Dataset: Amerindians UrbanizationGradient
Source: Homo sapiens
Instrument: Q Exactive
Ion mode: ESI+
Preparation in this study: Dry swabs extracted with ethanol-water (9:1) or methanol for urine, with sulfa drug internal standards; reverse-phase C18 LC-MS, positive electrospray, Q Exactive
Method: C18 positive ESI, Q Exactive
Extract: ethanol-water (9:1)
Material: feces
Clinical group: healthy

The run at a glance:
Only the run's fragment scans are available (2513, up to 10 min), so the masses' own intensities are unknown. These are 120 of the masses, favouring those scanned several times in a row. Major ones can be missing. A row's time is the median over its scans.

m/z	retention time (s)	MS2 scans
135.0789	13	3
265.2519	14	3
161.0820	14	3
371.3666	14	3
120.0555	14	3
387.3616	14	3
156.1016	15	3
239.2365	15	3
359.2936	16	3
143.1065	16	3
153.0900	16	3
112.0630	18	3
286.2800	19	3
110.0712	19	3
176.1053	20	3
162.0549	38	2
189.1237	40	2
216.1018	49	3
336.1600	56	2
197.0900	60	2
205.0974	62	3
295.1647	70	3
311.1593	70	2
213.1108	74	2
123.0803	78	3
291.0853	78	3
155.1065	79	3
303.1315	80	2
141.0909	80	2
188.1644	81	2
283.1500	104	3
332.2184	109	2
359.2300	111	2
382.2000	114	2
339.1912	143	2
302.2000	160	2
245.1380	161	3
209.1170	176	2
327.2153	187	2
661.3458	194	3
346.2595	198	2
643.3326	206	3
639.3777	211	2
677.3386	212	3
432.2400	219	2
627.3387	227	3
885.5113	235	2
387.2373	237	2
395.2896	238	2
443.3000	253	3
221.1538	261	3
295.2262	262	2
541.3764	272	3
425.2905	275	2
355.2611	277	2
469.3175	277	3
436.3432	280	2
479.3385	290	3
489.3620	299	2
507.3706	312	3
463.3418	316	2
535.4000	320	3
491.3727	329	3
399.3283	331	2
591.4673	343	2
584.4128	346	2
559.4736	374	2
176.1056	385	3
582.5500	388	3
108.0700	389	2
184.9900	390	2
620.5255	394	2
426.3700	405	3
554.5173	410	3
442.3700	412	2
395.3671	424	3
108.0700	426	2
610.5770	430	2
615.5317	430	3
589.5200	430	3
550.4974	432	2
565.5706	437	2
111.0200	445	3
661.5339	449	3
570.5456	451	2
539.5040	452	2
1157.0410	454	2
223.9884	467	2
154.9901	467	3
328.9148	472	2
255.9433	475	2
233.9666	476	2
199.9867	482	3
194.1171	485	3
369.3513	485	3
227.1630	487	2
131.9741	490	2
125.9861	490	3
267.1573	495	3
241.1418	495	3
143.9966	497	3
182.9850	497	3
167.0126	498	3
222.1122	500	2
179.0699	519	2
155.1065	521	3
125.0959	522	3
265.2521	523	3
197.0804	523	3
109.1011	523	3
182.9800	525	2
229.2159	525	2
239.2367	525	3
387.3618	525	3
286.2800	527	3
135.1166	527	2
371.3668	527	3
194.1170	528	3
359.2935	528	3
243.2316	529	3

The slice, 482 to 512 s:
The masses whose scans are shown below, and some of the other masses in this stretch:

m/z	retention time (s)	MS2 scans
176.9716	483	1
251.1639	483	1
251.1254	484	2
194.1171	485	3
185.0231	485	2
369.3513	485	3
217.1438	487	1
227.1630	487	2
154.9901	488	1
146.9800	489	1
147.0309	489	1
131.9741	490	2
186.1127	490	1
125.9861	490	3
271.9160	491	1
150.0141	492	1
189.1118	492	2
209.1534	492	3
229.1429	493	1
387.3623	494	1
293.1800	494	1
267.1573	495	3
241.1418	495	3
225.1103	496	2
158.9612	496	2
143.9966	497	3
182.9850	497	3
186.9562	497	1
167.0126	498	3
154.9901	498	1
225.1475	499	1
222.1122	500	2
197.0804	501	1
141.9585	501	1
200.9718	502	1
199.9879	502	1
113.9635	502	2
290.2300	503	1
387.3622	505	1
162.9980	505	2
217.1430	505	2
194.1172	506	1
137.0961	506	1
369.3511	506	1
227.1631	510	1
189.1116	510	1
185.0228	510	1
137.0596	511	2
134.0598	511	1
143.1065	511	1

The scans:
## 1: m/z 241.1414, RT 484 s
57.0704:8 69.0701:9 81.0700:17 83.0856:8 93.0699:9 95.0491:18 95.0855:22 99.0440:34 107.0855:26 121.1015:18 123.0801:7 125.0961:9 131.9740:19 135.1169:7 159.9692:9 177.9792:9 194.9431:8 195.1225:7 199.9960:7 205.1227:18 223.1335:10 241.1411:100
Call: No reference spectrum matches. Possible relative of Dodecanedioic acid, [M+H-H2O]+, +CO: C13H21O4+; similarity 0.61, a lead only. Formula candidates: C13H21O4+ 0.57. Top candidate: [M+H]+ of C13H20O4. Assuming C13H21O4+: assigned product ions: 223.1335 C13H19O3+, 205.1227 C13H17O2+, 125.0961 C8H13O+, 123.0801 C8H11O+, 107.0855 C8H11+, 99.0440 C5H7O2+, 95.0855 C7H11+, 95.0491 C6H7O+, 93.0699 C7H9+, 83.0856 C6H11+, 81.0700 C6H9+, 69.0701 C5H9+, 57.0704 C4H9+.

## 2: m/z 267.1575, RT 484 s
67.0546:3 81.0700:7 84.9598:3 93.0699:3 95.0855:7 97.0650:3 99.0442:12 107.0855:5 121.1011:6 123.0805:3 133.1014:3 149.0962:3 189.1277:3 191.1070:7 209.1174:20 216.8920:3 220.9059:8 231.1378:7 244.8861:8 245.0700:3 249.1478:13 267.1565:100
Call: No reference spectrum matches. Formula candidates: C15H23O4+ 0.84. Assuming C15H23O4+: assigned product ions: 249.1478 C15H21O3+, 231.1378 C15H19O2+, 209.1174 C12H17O3+, 191.1070 C12H15O2+, 189.1277 C13H17O+, 149.0962 C10H13O+, 123.0805 C8H11O+, 107.0855 C8H11+, 99.0442 C5H7O2+, 97.0650 C6H9O+, 95.0855 C7H11+, 93.0699 C7H9+, 81.0700 C6H9+, 67.0546 C5H7+. Precursor loses H2O to 249.1478, 2 H2O to 231.1378.

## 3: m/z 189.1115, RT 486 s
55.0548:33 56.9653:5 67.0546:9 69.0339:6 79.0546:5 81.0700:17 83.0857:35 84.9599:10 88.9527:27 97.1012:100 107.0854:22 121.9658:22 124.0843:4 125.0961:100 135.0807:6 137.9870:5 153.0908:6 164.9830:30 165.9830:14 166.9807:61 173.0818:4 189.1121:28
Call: Ion C9H17O4+, likely [M+H]+ of C9H16O4; structure open.
Possible structures for C9H16O4 [M+H]+ (probability): Azelaic acid, O=C(O)CCCCCCCC(=O)O 14%; none of these 86%
Fragment ions: m/z 189.1121 C9H17O4+ precursor; m/z 173.0818 C8H13O4+ (CH4 lost); m/z 153.0908 C9H13O2+ (2 H2O lost); m/z 135.0807 C9H11O+ (3 H2O lost); m/z 125.0961 C8H13O+ (CH2O2 + H2O lost); m/z 107.0854 C8H11+; m/z 97.1012 C7H13+ (C2H4O4 lost); m/z 83.0857 C6H11+; m/z 81.0700 C6H9+; m/z 79.0546 C6H7+; m/z 69.0339 C4H5O+; m/z 67.0546 C5H7+; m/z 55.0548 C4H7+

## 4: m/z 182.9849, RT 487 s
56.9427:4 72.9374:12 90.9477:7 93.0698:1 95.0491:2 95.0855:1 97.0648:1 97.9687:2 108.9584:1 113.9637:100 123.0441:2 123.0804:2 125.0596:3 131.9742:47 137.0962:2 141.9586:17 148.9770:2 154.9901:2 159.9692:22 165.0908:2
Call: Likely inorganic or metal-containing ion.

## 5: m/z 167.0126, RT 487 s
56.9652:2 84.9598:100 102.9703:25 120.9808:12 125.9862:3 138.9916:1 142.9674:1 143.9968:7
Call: Likely inorganic or metal-containing ion.

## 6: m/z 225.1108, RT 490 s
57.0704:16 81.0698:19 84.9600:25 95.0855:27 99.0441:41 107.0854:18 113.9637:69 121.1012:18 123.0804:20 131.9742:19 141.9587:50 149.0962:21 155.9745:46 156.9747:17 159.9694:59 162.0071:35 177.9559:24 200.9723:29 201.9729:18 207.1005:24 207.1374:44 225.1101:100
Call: Best ion formula, uncertain: C10H18NaO4+. The call may need more than this one scan. Some main peaks are unassigned, so the spectrum may be mixed.

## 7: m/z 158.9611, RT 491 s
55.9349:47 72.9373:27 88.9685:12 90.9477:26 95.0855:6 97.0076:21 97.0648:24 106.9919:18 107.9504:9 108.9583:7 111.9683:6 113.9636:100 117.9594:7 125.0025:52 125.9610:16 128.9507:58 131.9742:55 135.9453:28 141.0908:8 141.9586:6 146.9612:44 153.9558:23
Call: Likely inorganic or metal-containing ion.

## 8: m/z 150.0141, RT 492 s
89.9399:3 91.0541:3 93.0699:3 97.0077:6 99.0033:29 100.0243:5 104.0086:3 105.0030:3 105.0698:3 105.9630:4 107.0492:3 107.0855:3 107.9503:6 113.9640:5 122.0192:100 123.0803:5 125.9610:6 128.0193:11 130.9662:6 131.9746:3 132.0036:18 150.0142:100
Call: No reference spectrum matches. Formula: undetermined. Precursor loses H2O to 132.0036, CO to 122.0192.

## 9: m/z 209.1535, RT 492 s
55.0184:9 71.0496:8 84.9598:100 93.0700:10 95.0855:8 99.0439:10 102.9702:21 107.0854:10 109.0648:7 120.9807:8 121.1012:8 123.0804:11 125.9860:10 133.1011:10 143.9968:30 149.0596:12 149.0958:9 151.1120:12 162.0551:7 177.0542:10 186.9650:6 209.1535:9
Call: Ion formula C13H21O2+; adduct and structure open. This scan alone may not settle the call. Some main peaks are unassigned, so the spectrum may be mixed.

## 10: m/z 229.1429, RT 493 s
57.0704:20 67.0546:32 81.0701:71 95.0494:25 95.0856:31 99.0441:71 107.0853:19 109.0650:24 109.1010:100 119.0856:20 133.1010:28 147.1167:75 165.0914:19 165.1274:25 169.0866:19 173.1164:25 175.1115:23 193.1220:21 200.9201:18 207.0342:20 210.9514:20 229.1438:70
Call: Ion C12H21O4+, likely [M+H]+ of C12H20O4; structure open.
Fragment ions: m/z 229.1438 C12H21O4+ precursor; m/z 193.1220 C12H17O2+ (2 H2O lost); m/z 175.1115 C12H15O+ (3 H2O lost); m/z 173.1164 C9H17O3+ (C3H4O lost); m/z 169.0866 C9H13O3+ (C3H8O lost); m/z 165.1274 C11H17O+ (CH2O2 + H2O lost); m/z 165.0914 C10H13O2+; m/z 147.1167 C11H15+; m/z 119.0856 C9H11+; m/z 109.1010 C8H13+; m/z 109.0650 C7H9O+; m/z 107.0853 C8H11+; m/z 99.0441 C5H7O2+; m/z 95.0856 C7H11+; m/z 95.0494 C6H7O+; m/z 81.0701 C6H9+; m/z 67.0546 C5H7+; m/z 57.0704 C4H9+

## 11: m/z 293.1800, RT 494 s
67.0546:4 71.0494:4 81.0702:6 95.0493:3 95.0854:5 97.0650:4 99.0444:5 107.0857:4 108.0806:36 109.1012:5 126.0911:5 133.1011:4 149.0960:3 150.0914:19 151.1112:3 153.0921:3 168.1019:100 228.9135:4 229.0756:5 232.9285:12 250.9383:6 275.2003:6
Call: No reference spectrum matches. Formula candidates: C11H25N4O5+ 0.09. Fragments with one fitting formula: 108.0806 C7H10N+, 81.0702 C6H9+.

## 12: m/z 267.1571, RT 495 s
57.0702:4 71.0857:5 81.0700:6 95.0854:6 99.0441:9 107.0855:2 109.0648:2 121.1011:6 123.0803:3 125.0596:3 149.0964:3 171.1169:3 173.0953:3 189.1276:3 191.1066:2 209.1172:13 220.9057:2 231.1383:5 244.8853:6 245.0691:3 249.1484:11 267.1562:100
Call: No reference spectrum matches. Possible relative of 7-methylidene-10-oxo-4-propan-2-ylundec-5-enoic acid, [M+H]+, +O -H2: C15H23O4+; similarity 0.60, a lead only. Formula candidates: C15H23O4+ 0.80. Assuming C15H23O4+: fragment formulas: 249.1484 C15H21O3+, 231.1383 C15H19O2+, 209.1172 C12H17O3+, 191.1066 C12H15O2+, 189.1276 C13H17O+, 173.0953 C12H13O+, 171.1169 C13H15+, 149.0964 C10H13O+, 125.0596 C7H9O2+, 123.0803 C8H11O+, 109.0648 C7H9O+, 107.0855 C8H11+, 99.0441 C5H7O2+, 95.0854 C7H11+, 81.0700 C6H9+, 71.0857 C5H11+, 57.0702 C4H9+.

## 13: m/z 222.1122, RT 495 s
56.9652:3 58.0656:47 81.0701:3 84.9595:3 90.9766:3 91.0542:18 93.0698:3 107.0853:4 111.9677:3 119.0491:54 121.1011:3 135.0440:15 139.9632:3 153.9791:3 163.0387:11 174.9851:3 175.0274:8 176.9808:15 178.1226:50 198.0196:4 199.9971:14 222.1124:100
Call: Ion formula C12H16NO3+; adduct and structure open.
Possible structures for C12H16NO3 [M]+ (probability): C[N+](C)(C)CC(=O)c1ccc(C(=O)O)cc1 (in silico) 10%; C[N+](C)(C)C(C(=O)O)C(=O)c1ccccc1 (in silico) 10%; none of these 80%
Fragment ions: m/z 222.1124 C12H16NO3+ precursor; m/z 178.1226 C11H16NO+ (CO2 lost); m/z 163.0387 C9H7O3+ (C3H9N lost); m/z 135.0440 C8H7O2+ (C4H9NO lost); m/z 119.0491 C8H7O+; m/z 107.0853 C8H11+; m/z 93.0698 C7H9+; m/z 91.0542 C7H7+; m/z 81.0701 C6H9+; m/z 58.0656 C3H8N+

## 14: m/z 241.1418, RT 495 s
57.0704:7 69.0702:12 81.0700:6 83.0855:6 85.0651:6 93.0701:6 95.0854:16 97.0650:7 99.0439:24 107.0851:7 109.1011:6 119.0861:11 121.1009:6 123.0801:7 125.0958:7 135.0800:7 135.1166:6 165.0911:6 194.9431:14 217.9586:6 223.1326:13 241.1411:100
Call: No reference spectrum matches. Formula: undetermined. Precursor loses H2O to 223.1326, C5H8O4 to 109.1011, C6H10O4 to 95.0854. Fragments with one fitting formula: 109.1011 C8H13+, 107.0851 C8H11+, 95.0854 C7H11+, 93.0701 C7H9+, 83.0855 C6H11+, 81.0700 C6H9+, 69.0702 C5H9+, 57.0704 C4H9+.

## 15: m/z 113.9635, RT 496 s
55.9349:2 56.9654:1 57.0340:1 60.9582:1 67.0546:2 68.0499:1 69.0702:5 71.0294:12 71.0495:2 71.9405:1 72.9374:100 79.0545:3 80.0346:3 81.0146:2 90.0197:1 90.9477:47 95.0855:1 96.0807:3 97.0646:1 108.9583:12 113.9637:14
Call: Reads as iron adduct ion (FeC2H4NO+).

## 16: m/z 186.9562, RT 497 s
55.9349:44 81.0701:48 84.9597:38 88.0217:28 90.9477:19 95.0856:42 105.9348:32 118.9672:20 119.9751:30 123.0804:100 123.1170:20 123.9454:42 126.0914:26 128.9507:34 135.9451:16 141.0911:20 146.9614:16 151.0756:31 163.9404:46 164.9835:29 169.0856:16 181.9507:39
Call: Likely inorganic or metal-containing ion.

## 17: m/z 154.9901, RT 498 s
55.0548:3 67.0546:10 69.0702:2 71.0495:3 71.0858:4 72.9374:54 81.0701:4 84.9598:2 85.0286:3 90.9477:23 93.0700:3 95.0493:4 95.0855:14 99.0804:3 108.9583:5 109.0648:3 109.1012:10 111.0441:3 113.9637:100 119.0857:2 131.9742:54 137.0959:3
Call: Likely inorganic or metal-containing ion.

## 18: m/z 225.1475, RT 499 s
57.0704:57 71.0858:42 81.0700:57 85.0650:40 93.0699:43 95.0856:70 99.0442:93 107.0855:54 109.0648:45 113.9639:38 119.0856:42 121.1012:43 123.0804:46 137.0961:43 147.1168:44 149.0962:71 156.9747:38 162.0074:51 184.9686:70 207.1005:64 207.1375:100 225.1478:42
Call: Ion C13H21O3+, likely [M+H]+ of C13H20O3; structure open.
Fragment ions: m/z 225.1478 C13H21O3+ precursor; m/z 207.1375 C13H19O2+ (H2O lost); m/z 149.0962 C10H13O+ (C3H8O2 lost); m/z 147.1168 C11H15+ (C2H6O3 lost); m/z 137.0961 C9H13O+ (C4H8O2 lost); m/z 123.0804 C8H11O+; m/z 119.0856 C9H11+; m/z 109.0648 C7H9O+; m/z 107.0855 C8H11+; m/z 99.0442 C5H7O2+; m/z 95.0856 C7H11+; m/z 93.0699 C7H9+; m/z 85.0650 C5H9O+; m/z 81.0700 C6H9+; m/z 71.0858 C5H11+; m/z 57.0704 C4H9+

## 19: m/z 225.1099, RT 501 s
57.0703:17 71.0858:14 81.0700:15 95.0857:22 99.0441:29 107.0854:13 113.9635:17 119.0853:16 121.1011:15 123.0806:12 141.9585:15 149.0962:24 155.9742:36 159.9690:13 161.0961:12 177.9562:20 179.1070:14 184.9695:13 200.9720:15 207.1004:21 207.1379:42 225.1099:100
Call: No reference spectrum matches. Formula: undetermined. Precursor loses H2O to 207.1004. Fragments with one fitting formula: 95.0857 C7H11+, 81.0700 C6H9+, 71.0858 C5H11+, 57.0703 C4H9+.

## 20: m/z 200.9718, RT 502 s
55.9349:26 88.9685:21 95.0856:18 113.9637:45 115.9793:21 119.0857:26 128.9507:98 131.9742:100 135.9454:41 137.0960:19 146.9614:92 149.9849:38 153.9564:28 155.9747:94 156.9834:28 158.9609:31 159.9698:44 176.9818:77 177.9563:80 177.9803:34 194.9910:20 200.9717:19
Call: Reads as iron adduct ion (FeC5H7NO4+). This scan alone may not settle the call.

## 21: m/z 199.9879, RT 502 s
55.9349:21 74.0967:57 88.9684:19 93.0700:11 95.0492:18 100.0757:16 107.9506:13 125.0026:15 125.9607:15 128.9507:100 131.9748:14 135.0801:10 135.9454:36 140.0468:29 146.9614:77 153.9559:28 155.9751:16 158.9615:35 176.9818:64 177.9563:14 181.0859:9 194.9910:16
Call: Likely inorganic or metal-containing ion.

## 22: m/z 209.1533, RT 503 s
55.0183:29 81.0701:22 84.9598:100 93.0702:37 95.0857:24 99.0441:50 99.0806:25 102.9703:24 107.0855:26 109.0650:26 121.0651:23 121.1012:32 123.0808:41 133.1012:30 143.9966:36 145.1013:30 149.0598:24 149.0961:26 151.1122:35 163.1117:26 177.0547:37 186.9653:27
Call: Ion C13H21O2+, likely [M+H]+ of C13H20O2; structure open.
Fragment ions: m/z 163.1117 C11H15O+ (C2H6O lost); m/z 151.1122 C10H15O+ (C3H6O lost); m/z 149.0961 C10H13O+ (C3H8O lost); m/z 145.1013 C11H13+; m/z 123.0808 C8H11O+ (C5H10O lost); m/z 121.0651 C8H9O+ (C5H12O lost); m/z 109.0650 C7H9O+; m/z 107.0855 C8H11+; m/z 99.0806 C6H11O+; m/z 99.0441 C5H7O2+; m/z 95.0857 C7H11+; m/z 93.0702 C7H9+; m/z 81.0701 C6H9+; m/z 55.0183 C3H3O+

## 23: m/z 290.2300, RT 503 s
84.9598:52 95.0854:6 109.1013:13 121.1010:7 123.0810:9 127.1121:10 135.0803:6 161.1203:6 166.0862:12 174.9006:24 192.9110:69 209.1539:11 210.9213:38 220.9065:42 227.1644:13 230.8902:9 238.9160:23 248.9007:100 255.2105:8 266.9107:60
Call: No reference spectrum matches. Formula: undetermined.

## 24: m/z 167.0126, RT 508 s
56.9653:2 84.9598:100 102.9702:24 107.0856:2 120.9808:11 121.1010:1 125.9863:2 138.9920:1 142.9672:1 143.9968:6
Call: Likely inorganic or metal-containing ion.

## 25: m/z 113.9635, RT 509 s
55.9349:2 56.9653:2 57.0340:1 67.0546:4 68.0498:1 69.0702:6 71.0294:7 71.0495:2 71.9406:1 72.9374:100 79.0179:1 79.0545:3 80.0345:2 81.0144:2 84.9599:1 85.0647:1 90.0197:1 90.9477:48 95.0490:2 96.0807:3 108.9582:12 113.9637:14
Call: Reads as iron adduct ion (FeC2H4NO+).

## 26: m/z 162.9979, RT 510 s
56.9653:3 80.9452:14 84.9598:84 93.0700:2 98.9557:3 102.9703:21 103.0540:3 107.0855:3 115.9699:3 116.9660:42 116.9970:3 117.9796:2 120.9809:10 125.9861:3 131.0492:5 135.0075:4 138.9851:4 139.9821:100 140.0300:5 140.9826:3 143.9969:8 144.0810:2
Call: Likely inorganic or metal-containing ion. This scan alone may not settle the call.

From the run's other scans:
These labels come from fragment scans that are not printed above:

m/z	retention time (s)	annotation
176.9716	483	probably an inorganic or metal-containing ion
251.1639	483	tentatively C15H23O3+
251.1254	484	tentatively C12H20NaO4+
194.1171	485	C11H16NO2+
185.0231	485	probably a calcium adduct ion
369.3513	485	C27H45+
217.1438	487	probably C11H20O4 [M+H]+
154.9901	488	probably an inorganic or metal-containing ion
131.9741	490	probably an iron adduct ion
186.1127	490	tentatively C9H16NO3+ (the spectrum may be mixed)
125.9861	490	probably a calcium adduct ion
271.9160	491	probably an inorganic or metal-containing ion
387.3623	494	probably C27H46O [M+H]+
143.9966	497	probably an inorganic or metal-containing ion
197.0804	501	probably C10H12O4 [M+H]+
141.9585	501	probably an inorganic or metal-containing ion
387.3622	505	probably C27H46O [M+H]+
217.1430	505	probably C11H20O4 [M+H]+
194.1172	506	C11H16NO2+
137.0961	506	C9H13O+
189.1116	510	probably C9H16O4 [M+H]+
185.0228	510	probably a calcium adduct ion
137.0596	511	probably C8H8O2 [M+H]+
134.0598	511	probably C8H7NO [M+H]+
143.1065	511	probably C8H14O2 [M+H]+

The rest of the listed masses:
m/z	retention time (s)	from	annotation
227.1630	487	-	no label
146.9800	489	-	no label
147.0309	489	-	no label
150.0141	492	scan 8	no label
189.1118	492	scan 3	probably C9H16O4 [M+H]+
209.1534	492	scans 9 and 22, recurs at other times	probably C13H20O2 [M+H]+ (perhaps background, or a peak's tail)
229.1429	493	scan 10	probably C12H20O4 [M+H]+
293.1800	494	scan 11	no label
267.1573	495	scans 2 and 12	no label
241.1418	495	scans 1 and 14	no label
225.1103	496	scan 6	tentatively C10H18NaO4+ (the spectrum may be mixed)
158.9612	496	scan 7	probably an inorganic or metal-containing ion
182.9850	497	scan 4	probably an inorganic or metal-containing ion
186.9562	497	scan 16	probably an inorganic or metal-containing ion
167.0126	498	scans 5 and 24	probably an inorganic or metal-containing ion
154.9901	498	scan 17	probably an inorganic or metal-containing ion
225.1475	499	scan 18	probably C13H20O3 [M+H]+
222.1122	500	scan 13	C12H16NO3+
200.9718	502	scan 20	probably an iron adduct ion
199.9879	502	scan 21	probably an inorganic or metal-containing ion
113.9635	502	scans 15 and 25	probably an iron adduct ion
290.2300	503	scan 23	no label
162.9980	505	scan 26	probably an inorganic or metal-containing ion
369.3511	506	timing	probably [M+H-H2O]+ of the molecule that gives 387.3622 (C27H46O)
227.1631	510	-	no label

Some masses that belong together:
- At 505 s, 2 masses probably come from one molecule, C27H46O: 387.3622 [M+H]+ and 369.3511 [M+H-H2O]+.